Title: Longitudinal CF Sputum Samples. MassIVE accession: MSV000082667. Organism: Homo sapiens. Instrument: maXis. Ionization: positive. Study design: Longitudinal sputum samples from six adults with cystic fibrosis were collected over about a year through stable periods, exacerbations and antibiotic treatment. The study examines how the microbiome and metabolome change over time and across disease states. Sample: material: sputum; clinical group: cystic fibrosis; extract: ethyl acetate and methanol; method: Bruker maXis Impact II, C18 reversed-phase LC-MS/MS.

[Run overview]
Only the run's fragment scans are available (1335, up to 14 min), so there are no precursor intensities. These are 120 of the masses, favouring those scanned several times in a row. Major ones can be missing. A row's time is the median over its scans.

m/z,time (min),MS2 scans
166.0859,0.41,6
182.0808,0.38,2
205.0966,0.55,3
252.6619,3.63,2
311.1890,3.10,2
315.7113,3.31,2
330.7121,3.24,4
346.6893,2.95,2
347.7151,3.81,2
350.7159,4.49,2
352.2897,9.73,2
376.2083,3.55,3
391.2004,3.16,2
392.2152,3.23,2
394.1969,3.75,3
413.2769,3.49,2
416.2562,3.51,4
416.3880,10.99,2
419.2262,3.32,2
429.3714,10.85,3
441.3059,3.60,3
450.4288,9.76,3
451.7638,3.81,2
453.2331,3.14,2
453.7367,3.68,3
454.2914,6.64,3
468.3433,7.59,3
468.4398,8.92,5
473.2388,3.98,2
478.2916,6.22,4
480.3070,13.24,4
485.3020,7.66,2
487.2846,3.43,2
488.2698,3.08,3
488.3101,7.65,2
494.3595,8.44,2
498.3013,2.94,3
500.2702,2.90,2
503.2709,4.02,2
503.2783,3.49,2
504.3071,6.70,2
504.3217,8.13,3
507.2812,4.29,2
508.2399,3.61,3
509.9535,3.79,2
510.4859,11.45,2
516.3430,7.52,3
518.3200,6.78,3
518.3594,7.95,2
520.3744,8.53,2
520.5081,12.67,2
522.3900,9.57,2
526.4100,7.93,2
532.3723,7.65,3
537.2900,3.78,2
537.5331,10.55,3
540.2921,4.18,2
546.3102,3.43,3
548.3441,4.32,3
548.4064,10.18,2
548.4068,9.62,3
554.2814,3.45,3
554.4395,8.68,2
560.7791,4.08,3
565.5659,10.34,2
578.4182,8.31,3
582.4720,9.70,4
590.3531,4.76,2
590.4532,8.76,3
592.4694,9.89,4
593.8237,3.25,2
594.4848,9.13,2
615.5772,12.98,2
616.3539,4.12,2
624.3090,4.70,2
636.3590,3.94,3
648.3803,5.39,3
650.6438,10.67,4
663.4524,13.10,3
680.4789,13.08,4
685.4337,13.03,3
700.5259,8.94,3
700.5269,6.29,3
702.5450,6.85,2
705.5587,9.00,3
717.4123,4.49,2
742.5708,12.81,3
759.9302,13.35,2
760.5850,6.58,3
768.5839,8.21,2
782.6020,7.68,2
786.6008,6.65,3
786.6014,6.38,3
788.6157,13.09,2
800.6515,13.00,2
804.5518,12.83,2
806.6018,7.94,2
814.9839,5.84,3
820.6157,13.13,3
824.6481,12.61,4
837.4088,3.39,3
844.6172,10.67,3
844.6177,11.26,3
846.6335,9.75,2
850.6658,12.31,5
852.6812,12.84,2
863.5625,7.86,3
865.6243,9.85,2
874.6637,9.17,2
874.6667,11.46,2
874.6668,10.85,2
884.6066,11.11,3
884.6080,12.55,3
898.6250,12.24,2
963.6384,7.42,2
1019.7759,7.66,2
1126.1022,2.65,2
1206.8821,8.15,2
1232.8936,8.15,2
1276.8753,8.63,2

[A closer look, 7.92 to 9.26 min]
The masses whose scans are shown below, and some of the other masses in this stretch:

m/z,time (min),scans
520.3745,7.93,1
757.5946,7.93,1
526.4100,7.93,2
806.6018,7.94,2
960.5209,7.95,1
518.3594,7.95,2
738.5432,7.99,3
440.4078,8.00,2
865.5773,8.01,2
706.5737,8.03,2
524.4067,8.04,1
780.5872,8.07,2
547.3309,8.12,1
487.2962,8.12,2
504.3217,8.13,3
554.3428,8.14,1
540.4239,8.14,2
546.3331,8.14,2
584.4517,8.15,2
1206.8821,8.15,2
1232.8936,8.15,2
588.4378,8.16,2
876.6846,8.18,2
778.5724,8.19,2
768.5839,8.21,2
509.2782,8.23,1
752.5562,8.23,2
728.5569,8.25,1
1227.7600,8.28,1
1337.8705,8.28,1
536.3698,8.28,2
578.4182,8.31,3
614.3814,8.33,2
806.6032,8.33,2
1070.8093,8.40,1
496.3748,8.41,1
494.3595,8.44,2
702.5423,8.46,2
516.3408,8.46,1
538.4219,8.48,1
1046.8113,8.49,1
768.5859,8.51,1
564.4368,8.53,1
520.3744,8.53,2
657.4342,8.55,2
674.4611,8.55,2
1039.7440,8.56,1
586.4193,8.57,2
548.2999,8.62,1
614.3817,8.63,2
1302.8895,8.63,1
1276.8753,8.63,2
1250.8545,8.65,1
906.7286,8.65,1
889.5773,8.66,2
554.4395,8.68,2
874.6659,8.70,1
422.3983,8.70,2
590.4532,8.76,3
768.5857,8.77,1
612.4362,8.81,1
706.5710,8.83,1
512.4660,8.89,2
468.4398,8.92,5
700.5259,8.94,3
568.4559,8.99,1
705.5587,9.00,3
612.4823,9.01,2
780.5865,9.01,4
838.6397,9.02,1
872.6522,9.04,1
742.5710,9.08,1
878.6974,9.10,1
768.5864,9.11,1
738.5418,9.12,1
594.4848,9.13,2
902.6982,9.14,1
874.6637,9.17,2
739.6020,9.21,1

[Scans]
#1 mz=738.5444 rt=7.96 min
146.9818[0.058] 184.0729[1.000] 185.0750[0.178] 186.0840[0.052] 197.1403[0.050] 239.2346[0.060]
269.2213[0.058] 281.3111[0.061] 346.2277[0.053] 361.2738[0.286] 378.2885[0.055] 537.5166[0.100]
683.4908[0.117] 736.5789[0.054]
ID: A weak lead: PC O-34:5, C42H76NO7P, [M+H]+. This scan alone may not settle the call. Confidence 0.69.
Peak assignments:
361.2738 = C23H37O3+

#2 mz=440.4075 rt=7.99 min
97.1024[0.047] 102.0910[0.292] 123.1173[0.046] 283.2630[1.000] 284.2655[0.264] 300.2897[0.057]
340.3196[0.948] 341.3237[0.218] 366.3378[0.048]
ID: C27H54NO3+; most likely C27H53NO3 as [M+H]+. No structure assigned. Confidence 0.94. Class: Fatty Acyls.
Peak assignments:
102.0910 = C5H12NO+
123.1173 = C9H15+
283.2630 = C18H35O2+
300.2897 = C18H38NO2+
340.3196 = C21H42NO2+
Ranked candidates for C27H53NO3 [M+H]+:
CCCCCCCCCCCCCCCC(=O)OCCN1C(C)(C)CC(O)CC1(C)C (in silico), p=0.21
something else, p=0.79

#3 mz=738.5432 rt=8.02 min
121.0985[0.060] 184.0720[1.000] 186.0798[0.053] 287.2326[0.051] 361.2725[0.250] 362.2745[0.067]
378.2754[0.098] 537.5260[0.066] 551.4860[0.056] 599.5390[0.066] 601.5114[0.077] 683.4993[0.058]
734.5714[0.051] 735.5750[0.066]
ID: A weak lead: PC O-34:5, C42H76NO7P, [M+H]+. This scan alone may not settle the call. Confidence 0.69.
Peak assignments:
361.2725 = C23H37O3+
378.2754 = C19H41NO4P+
599.5390 = C40H71O3+
683.4993 = C39H72O7P+ (C3H5N lost)

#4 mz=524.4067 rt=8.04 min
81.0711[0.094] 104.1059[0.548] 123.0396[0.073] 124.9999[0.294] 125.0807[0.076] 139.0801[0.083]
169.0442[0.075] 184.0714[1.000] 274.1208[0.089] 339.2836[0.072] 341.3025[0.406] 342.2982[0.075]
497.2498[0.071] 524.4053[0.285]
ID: C27H59NO6P+; most likely C27H58NO6P as [M+H]+. No structure assigned.

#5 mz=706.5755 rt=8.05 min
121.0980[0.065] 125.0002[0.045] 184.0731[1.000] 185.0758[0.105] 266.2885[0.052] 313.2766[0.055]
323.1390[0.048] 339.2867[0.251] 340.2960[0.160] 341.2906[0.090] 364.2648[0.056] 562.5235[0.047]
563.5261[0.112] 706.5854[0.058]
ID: Lipid: PC O-31:0 (C39H80NO7P, [M+H]+). Sum composition; the individual chains are not resolved.
Peak assignments:
125.0002 = C2H6O4P+

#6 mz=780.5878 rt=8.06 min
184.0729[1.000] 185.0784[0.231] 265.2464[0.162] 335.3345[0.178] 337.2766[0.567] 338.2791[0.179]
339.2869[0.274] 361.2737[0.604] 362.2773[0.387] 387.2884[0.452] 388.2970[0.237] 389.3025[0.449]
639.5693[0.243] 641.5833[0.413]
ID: Tentative composition C45H83NO7P+. Confidence 0.88. Class: Glycerophospholipids.
Peak assignments:
337.2766 = C24H35N+•
361.2737 = C23H37O3+
387.2884 = C25H39O3+
388.2970 = C21H43NO3P+
639.5693 = C43H75O3+
641.5833 = C43H77O3+

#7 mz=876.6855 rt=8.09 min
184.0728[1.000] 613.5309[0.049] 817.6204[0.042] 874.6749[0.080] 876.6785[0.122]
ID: ether phosphatidylcholine; PC O-44:6; C52H94NO7P; [M+H]+. Only the total of carbons and double bonds is known.
Peak assignments:
613.5309 = C37H74O4P+

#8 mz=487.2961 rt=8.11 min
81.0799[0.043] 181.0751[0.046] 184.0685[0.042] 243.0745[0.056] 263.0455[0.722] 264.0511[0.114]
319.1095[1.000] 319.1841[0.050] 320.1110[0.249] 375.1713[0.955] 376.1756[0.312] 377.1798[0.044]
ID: Tentatively CC(C)(C)c1cc2c(c(C(C)(C)C)c1)OP(=O)(O)Oc1c(cc(C(C)(C)C)cc1C(C)(C)C)C2 (C29H43O4P, [M+H]+). This scan alone may not settle the call. Confidence 0.53.
Peak assignments:
263.0455 = C13H12O4P+
319.1095 = C17H20O4P+
375.1713 = C21H28O4P+
Ranked candidates for C29H43O4P [M+H]+:
CC(C)(C)c1cc2c(c(C(C)(C)C)c1)OP(=O)(O)Oc1c(cc(C(C)(C)C)cc1C(C)(C)C)C2, p=0.53
something else, p=0.47

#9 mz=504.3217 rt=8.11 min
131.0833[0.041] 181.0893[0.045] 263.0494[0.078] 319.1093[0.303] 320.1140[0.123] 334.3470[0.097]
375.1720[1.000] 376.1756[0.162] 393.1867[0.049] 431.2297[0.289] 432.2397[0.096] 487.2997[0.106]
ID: Comes out with scan 8, and together they fit one molecule, C29H43O4P, as [M+H]+ there and [M+NH4]+ here. Tentatively CC(C)(C)c1cc2c(c(C(C)(C)C)c1)OP(=O)(O)Oc1c(cc(C(C)(C)C)cc1C(C)(C)C)C2 (C29H43O4P, [M+NH4]+). Confidence 0.56.
Peak assignments:
319.1093 = C17H20O4P+
334.3470 = C23H44N+
375.1720 = C21H28O4P+
Ranked candidates for C29H43O4P [M+NH4]+:
CC(C)(C)c1cc2c(c(C(C)(C)C)c1)OP(=O)(O)Oc1c(cc(C(C)(C)C)cc1C(C)(C)C)C2, p=0.56
something else, p=0.44

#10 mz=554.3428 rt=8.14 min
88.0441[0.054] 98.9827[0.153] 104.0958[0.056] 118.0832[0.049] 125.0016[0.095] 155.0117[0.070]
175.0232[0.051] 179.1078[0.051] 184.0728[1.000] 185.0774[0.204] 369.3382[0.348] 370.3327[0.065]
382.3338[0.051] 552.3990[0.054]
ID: A weak lead: LPS 20:0, C26H52NO9P, [M+H]+. This spectrum alone may not be enough to confirm it. Confidence 0.53.
Peak assignments:
175.0232 = C6H7O6+

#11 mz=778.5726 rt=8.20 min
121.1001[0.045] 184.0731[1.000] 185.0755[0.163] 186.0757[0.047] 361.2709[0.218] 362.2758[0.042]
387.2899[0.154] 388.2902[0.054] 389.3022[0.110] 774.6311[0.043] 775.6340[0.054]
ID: The ion is C45H81NO7P+. Confidence 0.96. Class: Glycerophospholipids.
Peak assignments:
121.1001 = C9H13+

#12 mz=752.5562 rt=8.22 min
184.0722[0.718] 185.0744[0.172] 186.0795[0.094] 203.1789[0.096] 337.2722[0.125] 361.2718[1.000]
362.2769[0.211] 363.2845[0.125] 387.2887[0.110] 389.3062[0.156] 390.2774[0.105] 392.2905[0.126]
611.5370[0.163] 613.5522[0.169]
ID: The ion is C43H79NO7P+. Confidence 0.99. Class: Glycerophospholipids.
Peak assignments:
203.1789 = C15H23+
337.2722 = C21H37O3+
361.2718 = C23H37O3+
387.2887 = C25H39O3+
389.3062 = C28H39N+•
390.2774 = C27H36NO+
392.2905 = C20H43NO4P+
611.5370 = C41H71O3+
613.5522 = C41H73O3+

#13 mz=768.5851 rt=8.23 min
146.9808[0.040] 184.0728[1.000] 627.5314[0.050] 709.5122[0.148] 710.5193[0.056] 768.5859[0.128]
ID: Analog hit: PC 36:1 | [M+Na]+ | delta -42.0106 | -C2H2O. (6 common, 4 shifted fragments) So [M+Na]+ of C42H84NO7P. The scaffold is a hypothesis.
Peak assignments:
146.9808 = C2H5NaO4P+
709.5122 = C39H75NaO7P+ (C3H9N lost)
768.5859 = C42H84NNaO7P+ precursor

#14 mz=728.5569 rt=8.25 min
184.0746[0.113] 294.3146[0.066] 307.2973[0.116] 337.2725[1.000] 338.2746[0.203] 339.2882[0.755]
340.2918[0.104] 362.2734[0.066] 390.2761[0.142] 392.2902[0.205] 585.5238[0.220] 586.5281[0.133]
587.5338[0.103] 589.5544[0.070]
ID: The ion is C41H79NO7P+. Confidence 1.00. Class: Glycerophospholipids.
Peak assignments:
294.3146 = C20H40N+
337.2725 = C21H37O3+
339.2882 = C21H39O3+
390.2761 = C20H41NO4P+
392.2902 = C20H43NO4P+
585.5238 = C39H69O3+
589.5544 = C39H73O3+

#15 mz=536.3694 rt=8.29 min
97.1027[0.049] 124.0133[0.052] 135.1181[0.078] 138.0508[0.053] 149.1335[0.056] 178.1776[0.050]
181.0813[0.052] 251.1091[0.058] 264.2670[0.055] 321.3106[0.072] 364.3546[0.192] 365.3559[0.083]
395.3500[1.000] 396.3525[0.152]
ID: lysophosphatidylethanolamine; LPE 22:1; C27H54NO7P; [M+H]+. The chain is known only by its carbons and double bonds.
Peak assignments:
264.2670 = C18H34N+
395.3500 = C25H47O3+

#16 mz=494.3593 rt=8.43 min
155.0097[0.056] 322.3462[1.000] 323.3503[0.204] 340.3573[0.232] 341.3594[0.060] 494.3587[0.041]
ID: [M+H]+ of LPE O-20:1, C25H52NO6P; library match, given at the level the spectrum supports. The chain is known only by its carbons and double bonds. Belongs to ether lysophosphatidylethanolamine.
Peak assignments:
155.0097 = C3H8O5P+
322.3462 = C22H44N+
340.3573 = C22H46NO+
494.3587 = C25H53NO6P+ precursor

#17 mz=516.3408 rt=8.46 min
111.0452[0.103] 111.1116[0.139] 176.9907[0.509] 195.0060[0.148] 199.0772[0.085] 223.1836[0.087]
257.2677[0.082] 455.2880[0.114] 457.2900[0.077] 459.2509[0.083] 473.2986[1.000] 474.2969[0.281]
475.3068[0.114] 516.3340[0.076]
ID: Comes out with scan 16, and the two masses fit one molecule, C25H52NO6P, as [M+H]+ there and [M+Na]+ here. A weak lead: LPE O-20:1, C25H52NO6P, [M+Na]+. Confidence 0.65.
Peak assignments:
455.2880 = C23H45NaO5P+ (C2H7NO lost)
473.2986 = C23H47NaO6P+ (C2H5N lost)

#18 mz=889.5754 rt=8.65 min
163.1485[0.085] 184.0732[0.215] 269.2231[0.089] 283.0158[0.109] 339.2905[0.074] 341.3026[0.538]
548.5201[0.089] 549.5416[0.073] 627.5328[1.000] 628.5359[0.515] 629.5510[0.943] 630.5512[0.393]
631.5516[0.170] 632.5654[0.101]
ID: Tentative composition C47H86O13P+. This scan alone may not settle the call.

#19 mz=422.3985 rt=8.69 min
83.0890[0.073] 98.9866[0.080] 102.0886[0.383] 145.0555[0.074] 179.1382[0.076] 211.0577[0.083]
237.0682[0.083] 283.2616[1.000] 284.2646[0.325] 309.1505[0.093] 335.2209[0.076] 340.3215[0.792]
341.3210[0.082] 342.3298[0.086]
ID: Tentative composition C27H52NO2+.

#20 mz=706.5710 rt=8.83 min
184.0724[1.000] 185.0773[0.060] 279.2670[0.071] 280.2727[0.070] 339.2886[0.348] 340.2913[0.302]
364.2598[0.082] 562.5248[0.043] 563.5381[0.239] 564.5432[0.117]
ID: [M+H]+ of PC O-31:0, C39H80NO7P (rule-based lipid annotation). Only the total of carbons and double bonds is known.
Peak assignments:
279.2670 = C19H35O+
339.2886 = C21H39O3+
364.2598 = C18H39NO4P+
563.5381 = C37H71O3+

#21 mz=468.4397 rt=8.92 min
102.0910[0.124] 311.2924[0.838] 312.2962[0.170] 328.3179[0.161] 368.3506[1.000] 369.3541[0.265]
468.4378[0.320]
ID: Tentatively CCCCCCCCCCCCCCCCCC(=O)OCCN1C(C)(C)CC(O)CC1(C)C or a related isomer (C29H57NO3, [M+H]+).

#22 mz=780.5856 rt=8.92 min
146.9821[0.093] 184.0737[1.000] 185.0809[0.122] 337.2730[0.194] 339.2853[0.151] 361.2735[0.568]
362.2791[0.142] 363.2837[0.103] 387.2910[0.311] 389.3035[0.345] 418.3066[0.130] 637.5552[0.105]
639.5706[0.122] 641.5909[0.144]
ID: Tentative composition C45H83NO7P+. Confidence 0.89. Class: Glycerophospholipids.
Peak assignments:
185.0809 = C9H13O4+
337.2730 = C21H37O3+
361.2735 = C23H37O3+
387.2910 = C28H37N+•
389.3035 = C25H41O3+
418.3066 = C22H45NO4P+
637.5552 = C43H73O3+
639.5706 = C43H75O3+

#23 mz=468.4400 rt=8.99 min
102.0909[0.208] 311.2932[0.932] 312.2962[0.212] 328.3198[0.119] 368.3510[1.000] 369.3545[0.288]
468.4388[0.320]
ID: Tentatively CCCCCCCCCCCCCCCCCC(=O)OCCN1C(C)(C)CC(O)CC1(C)C or a related isomer (C29H57NO3, [M+H]+). Confidence 0.63. Class: Fatty Acyls.
Peak assignments:
102.0909 = C5H12NO+
311.2932 = C20H39O2+
328.3198 = C20H42NO2+
368.3510 = C23H46NO2+
468.4388 = C29H58NO3+ precursor

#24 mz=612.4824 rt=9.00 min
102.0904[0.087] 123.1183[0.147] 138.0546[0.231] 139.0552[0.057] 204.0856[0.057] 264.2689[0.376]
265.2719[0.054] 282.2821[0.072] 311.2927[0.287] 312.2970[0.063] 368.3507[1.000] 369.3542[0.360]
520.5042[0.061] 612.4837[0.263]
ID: Tentative composition C35H66NO7+. This scan alone may not settle the call. Confidence 0.78.
Peak assignments:
102.0904 = C5H12NO+
138.0546 = C7H8NO2+
204.0856 = C8H14NO5+
264.2689 = C18H34N+
311.2927 = C20H39O2+
368.3507 = C23H46NO2+
612.4837 = C35H66NO7+ precursor

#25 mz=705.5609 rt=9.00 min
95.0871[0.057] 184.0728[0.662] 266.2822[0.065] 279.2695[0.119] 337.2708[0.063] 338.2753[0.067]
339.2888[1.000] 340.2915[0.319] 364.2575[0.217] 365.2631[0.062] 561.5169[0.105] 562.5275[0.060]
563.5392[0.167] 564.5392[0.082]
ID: The ion is C39H79NO7P+. Confidence 0.98. Class: Glycerophospholipids. The selected precursor is its M+1 isotope peak.

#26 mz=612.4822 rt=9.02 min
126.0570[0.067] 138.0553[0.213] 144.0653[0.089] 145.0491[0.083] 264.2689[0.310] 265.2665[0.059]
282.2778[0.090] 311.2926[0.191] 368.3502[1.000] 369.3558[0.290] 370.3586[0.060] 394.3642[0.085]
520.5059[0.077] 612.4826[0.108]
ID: A weak lead: HexCer 29:1;O2, C35H67NO8, [M+H-H2O]+. Confidence 0.52.
Peak assignments:
138.0553 = C7H8NO2+
144.0653 = C6H10NO3+
145.0491 = C6H9O4+
282.2778 = C18H36NO+
311.2926 = C20H39O2+
368.3502 = C23H46NO2+
612.4826 = C35H66NO7+ precursor

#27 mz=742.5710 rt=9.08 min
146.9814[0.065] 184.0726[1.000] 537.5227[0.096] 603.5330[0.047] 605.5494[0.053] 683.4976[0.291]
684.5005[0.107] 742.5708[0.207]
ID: Probably PC O-34:3, C42H80NO7P, as [M+H]+. Confidence 0.77.
Peak assignments:
537.5227 = C35H69O3+
603.5330 = C39H71O4+
605.5494 = C39H73O4+
683.4976 = C39H72O7P+ (C3H9N lost)
742.5708 = C42H81NO7P+ precursor

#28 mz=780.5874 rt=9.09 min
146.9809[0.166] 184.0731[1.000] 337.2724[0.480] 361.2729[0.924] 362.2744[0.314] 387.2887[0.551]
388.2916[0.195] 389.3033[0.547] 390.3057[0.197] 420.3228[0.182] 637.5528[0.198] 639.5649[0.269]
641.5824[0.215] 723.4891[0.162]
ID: Tentative composition C45H83NO7P+. Confidence 0.89. Class: Glycerophospholipids.
Peak assignments:
337.2724 = C21H37O3+
361.2729 = C23H37O3+
387.2887 = C25H39O3+
389.3033 = C25H41O3+
420.3228 = C22H47NO4P+

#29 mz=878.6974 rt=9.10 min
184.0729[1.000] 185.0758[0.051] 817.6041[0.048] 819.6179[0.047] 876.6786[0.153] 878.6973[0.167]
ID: C52H97NO7P+; most likely C52H96NO7P as [M+H]+. No structure assigned. Confidence 0.86.

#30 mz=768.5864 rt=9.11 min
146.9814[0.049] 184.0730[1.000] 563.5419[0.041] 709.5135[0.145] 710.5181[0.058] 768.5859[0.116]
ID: Tentative composition C44H83NO7P+. This scan alone may not settle the call. Confidence 0.62.
Peak assignments:
709.5135 = C41H74O7P+ (C3H9N lost)
768.5859 = C44H83NO7P+ precursor

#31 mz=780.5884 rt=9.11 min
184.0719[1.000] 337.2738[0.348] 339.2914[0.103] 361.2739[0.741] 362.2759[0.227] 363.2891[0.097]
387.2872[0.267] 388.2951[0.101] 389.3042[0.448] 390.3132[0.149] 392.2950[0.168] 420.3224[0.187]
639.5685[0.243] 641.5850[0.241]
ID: Tentative composition C45H83NO7P+. Confidence 0.89. Class: Glycerophospholipids.
Peak assignments:
337.2738 = C21H37O3+
339.2914 = C24H37N+•
361.2739 = C23H37O3+
363.2891 = C23H39O3+
387.2872 = C25H39O3+
388.2951 = C25H40O3+•
389.3042 = C25H41O3+
392.2950 = C27H38NO+
420.3224 = C22H47NO4P+
639.5685 = C43H75O3+
641.5850 = C43H77O3+

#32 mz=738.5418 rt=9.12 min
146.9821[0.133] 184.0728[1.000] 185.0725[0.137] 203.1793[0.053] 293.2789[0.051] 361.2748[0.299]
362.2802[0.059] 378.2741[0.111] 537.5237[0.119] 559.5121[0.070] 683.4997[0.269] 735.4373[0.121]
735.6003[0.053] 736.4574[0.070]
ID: C42H77NO7P+; most likely C42H76NO7P as [M+H]+. No structure assigned. Confidence 0.87. Class: Glycerophospholipids. This scan alone may not settle the call.
Peak assignments:
203.1793 = C15H23+
361.2748 = C26H35N+•
537.5237 = C35H69O3+
683.4997 = C39H72O7P+ (C3H5N lost)

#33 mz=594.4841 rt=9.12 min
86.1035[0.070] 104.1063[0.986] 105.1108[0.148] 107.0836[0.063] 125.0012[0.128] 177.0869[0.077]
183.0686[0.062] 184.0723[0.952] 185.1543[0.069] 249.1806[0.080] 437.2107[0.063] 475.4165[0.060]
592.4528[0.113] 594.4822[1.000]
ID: Probably LPC O-24:0, C32H68NO6P, as [M+H]+. Confidence 0.75.
Peak assignments:
104.1063 = C5H14NO+
594.4822 = C32H69NO6P+ precursor

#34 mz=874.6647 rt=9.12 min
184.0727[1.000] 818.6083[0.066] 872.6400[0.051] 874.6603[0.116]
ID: Tentative composition C52H93NO7P+. This scan alone may not settle the call. Confidence 0.73.

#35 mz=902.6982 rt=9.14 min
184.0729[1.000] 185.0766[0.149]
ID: Tentative composition C54H97NO7P+. Confidence 0.67.

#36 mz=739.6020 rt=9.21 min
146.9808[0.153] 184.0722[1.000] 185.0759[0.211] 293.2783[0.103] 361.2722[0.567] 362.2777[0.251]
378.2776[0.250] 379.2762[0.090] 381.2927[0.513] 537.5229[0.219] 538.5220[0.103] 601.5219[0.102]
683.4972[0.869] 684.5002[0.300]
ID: No annotation.

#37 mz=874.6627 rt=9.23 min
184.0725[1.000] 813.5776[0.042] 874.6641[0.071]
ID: A weak lead: PC O-44:7, C52H92NO7P, [M+H]+. This scan alone may not settle the call. Confidence 0.68.

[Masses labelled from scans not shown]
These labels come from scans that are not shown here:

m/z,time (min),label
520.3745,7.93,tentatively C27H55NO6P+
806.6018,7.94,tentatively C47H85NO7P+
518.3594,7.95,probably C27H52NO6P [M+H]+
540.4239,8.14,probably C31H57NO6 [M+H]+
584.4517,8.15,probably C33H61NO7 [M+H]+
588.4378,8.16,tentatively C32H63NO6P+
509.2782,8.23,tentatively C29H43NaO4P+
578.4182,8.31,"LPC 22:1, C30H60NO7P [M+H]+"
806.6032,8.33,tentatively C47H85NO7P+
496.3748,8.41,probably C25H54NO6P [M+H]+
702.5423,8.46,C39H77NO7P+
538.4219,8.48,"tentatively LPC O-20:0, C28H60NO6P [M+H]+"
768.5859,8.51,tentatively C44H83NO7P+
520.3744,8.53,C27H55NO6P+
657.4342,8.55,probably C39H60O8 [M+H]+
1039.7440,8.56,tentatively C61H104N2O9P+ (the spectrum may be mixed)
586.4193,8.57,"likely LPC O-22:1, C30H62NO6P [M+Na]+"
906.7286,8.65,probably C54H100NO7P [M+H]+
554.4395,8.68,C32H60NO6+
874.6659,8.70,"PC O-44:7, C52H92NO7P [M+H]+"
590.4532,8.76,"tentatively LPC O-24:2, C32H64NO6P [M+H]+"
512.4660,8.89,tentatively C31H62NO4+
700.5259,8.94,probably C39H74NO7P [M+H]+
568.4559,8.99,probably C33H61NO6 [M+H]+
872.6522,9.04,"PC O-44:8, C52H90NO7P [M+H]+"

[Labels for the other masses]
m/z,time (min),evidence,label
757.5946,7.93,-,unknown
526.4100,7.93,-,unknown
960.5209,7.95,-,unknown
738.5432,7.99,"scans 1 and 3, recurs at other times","tentatively PC O-34:5, C42H76NO7P [M+H]+ (perhaps background, or a peak's tail)"
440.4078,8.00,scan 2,probably C27H53NO3 [M+H]+
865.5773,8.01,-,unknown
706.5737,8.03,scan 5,"PC O-31:0, C39H80NO7P [M+H]+"
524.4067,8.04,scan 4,probably C27H58NO6P [M+H]+
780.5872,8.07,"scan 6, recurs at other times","tentatively C45H83NO7P+ (perhaps background, or a peak's tail)"
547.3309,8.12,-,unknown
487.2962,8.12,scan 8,"tentatively CC(C)(C)c1cc2c(c(C(C)(C)C)c1)OP(=O)(O)Oc1c(cc(C(C)(C)C)cc1C(C)(C)C)C2, C29H43O4P [M+H]+, usually a lab contaminant"
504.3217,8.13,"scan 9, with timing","probably [M+NH4]+ of the molecule that gives 487.2962 (C29H43O4P), usually a lab contaminant"
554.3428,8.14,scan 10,"tentatively LPS 20:0, C26H52NO9P [M+H]+"
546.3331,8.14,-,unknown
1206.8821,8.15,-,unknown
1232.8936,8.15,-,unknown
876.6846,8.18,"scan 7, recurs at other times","PC O-44:6, C52H94NO7P [M+H]+ (perhaps background, or a peak's tail)"
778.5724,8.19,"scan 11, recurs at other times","C45H81NO7P+ (perhaps background, or a peak's tail)"
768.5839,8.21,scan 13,probably C42H84NO7P [M+Na]+
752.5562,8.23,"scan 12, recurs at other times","C43H79NO7P+ (perhaps background, or a peak's tail)"
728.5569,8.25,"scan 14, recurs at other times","C41H79NO7P+ (perhaps background, or a peak's tail)"
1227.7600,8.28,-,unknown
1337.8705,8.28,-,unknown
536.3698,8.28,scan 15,"LPE 22:1, C27H54NO7P [M+H]+"
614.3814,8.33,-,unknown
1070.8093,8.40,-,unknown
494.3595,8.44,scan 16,"putatively LPE O-20:1, C25H52NO6P [M+H]+"
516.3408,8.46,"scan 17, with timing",probably [M+Na]+ of the molecule that gives 494.3595 (putatively LPE O-20:1)
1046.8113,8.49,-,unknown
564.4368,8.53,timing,probably [M+H]+ of the molecule that gives 586.4193 (likely LPC O-22:1)
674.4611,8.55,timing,probably [M+NH4]+ of the molecule that gives 657.4342 (C39H60O8)
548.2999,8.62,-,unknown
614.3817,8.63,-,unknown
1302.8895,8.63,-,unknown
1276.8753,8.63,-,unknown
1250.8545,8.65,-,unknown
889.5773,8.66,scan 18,tentatively C47H86O13P+
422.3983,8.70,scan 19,tentatively C27H52NO2+
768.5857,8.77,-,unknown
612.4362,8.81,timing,probably [M+Na]+ of the molecule that gives 590.4532 (tentatively LPC O-24:2)
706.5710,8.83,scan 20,"PC O-31:0, C39H80NO7P [M+H]+"
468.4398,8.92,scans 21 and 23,"tentatively CCCCCCCCCCCCCCCCCC(=O)OCCN1C(C)(C)CC(O)CC1(C)C or an isomer, C29H57NO3 [M+H]+, usually a lab contaminant"
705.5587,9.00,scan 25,perhaps an isotope peak of C39H79NO7P+
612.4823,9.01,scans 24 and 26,"tentatively HexCer 29:1;O2, C35H67NO8 [M+H-H2O]+"
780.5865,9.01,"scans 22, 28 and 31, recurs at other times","tentatively C45H83NO7P+ (perhaps background, or a peak's tail)"
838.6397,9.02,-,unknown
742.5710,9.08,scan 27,"likely PC O-34:3, C42H80NO7P [M+H]+"
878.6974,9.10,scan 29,probably C52H96NO7P [M+H]+
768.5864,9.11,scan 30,tentatively C44H83NO7P+
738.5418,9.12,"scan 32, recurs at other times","probably C42H76NO7P [M+H]+ (perhaps background, or a peak's tail)"
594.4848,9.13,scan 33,"likely LPC O-24:0, C32H68NO6P [M+H]+"
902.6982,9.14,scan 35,tentatively C54H97NO7P+
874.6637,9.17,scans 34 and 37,"tentatively PC O-44:7, C52H92NO7P [M+H]+"
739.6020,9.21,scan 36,unknown

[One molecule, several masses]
- At 8.12 min, 2 masses probably come from one molecule, tentatively CC(C)(C)c1cc2c(c(C(C)(C)C)c1)OP(=O)(O)Oc1c(cc(C(C)(C)C)cc1C(C)(C)C)C2 (C29H43O4P), usually a lab contaminant: 487.2962 [M+H]+ and 504.3217 [M+NH4]+.
- At 8.44 min, 2 masses probably come from one molecule, putatively LPE O-20:1 (C25H52NO6P): 494.3595 [M+H]+ and 516.3408 [M+Na]+.
- At 8.55 min, 2 masses probably come from one molecule, C39H60O8: 657.4342 [M+H]+ and 674.4611 [M+NH4]+.
- At 8.57 min, 2 masses probably come from one molecule, likely LPC O-22:1 (C30H62NO6P): 586.4193 [M+Na]+ and 564.4368 [M+H]+.
- At 8.76 min, 2 masses probably come from one molecule, tentatively LPC O-24:2 (C32H64NO6P): 590.4532 [M+H]+ and 612.4362 [M+Na]+.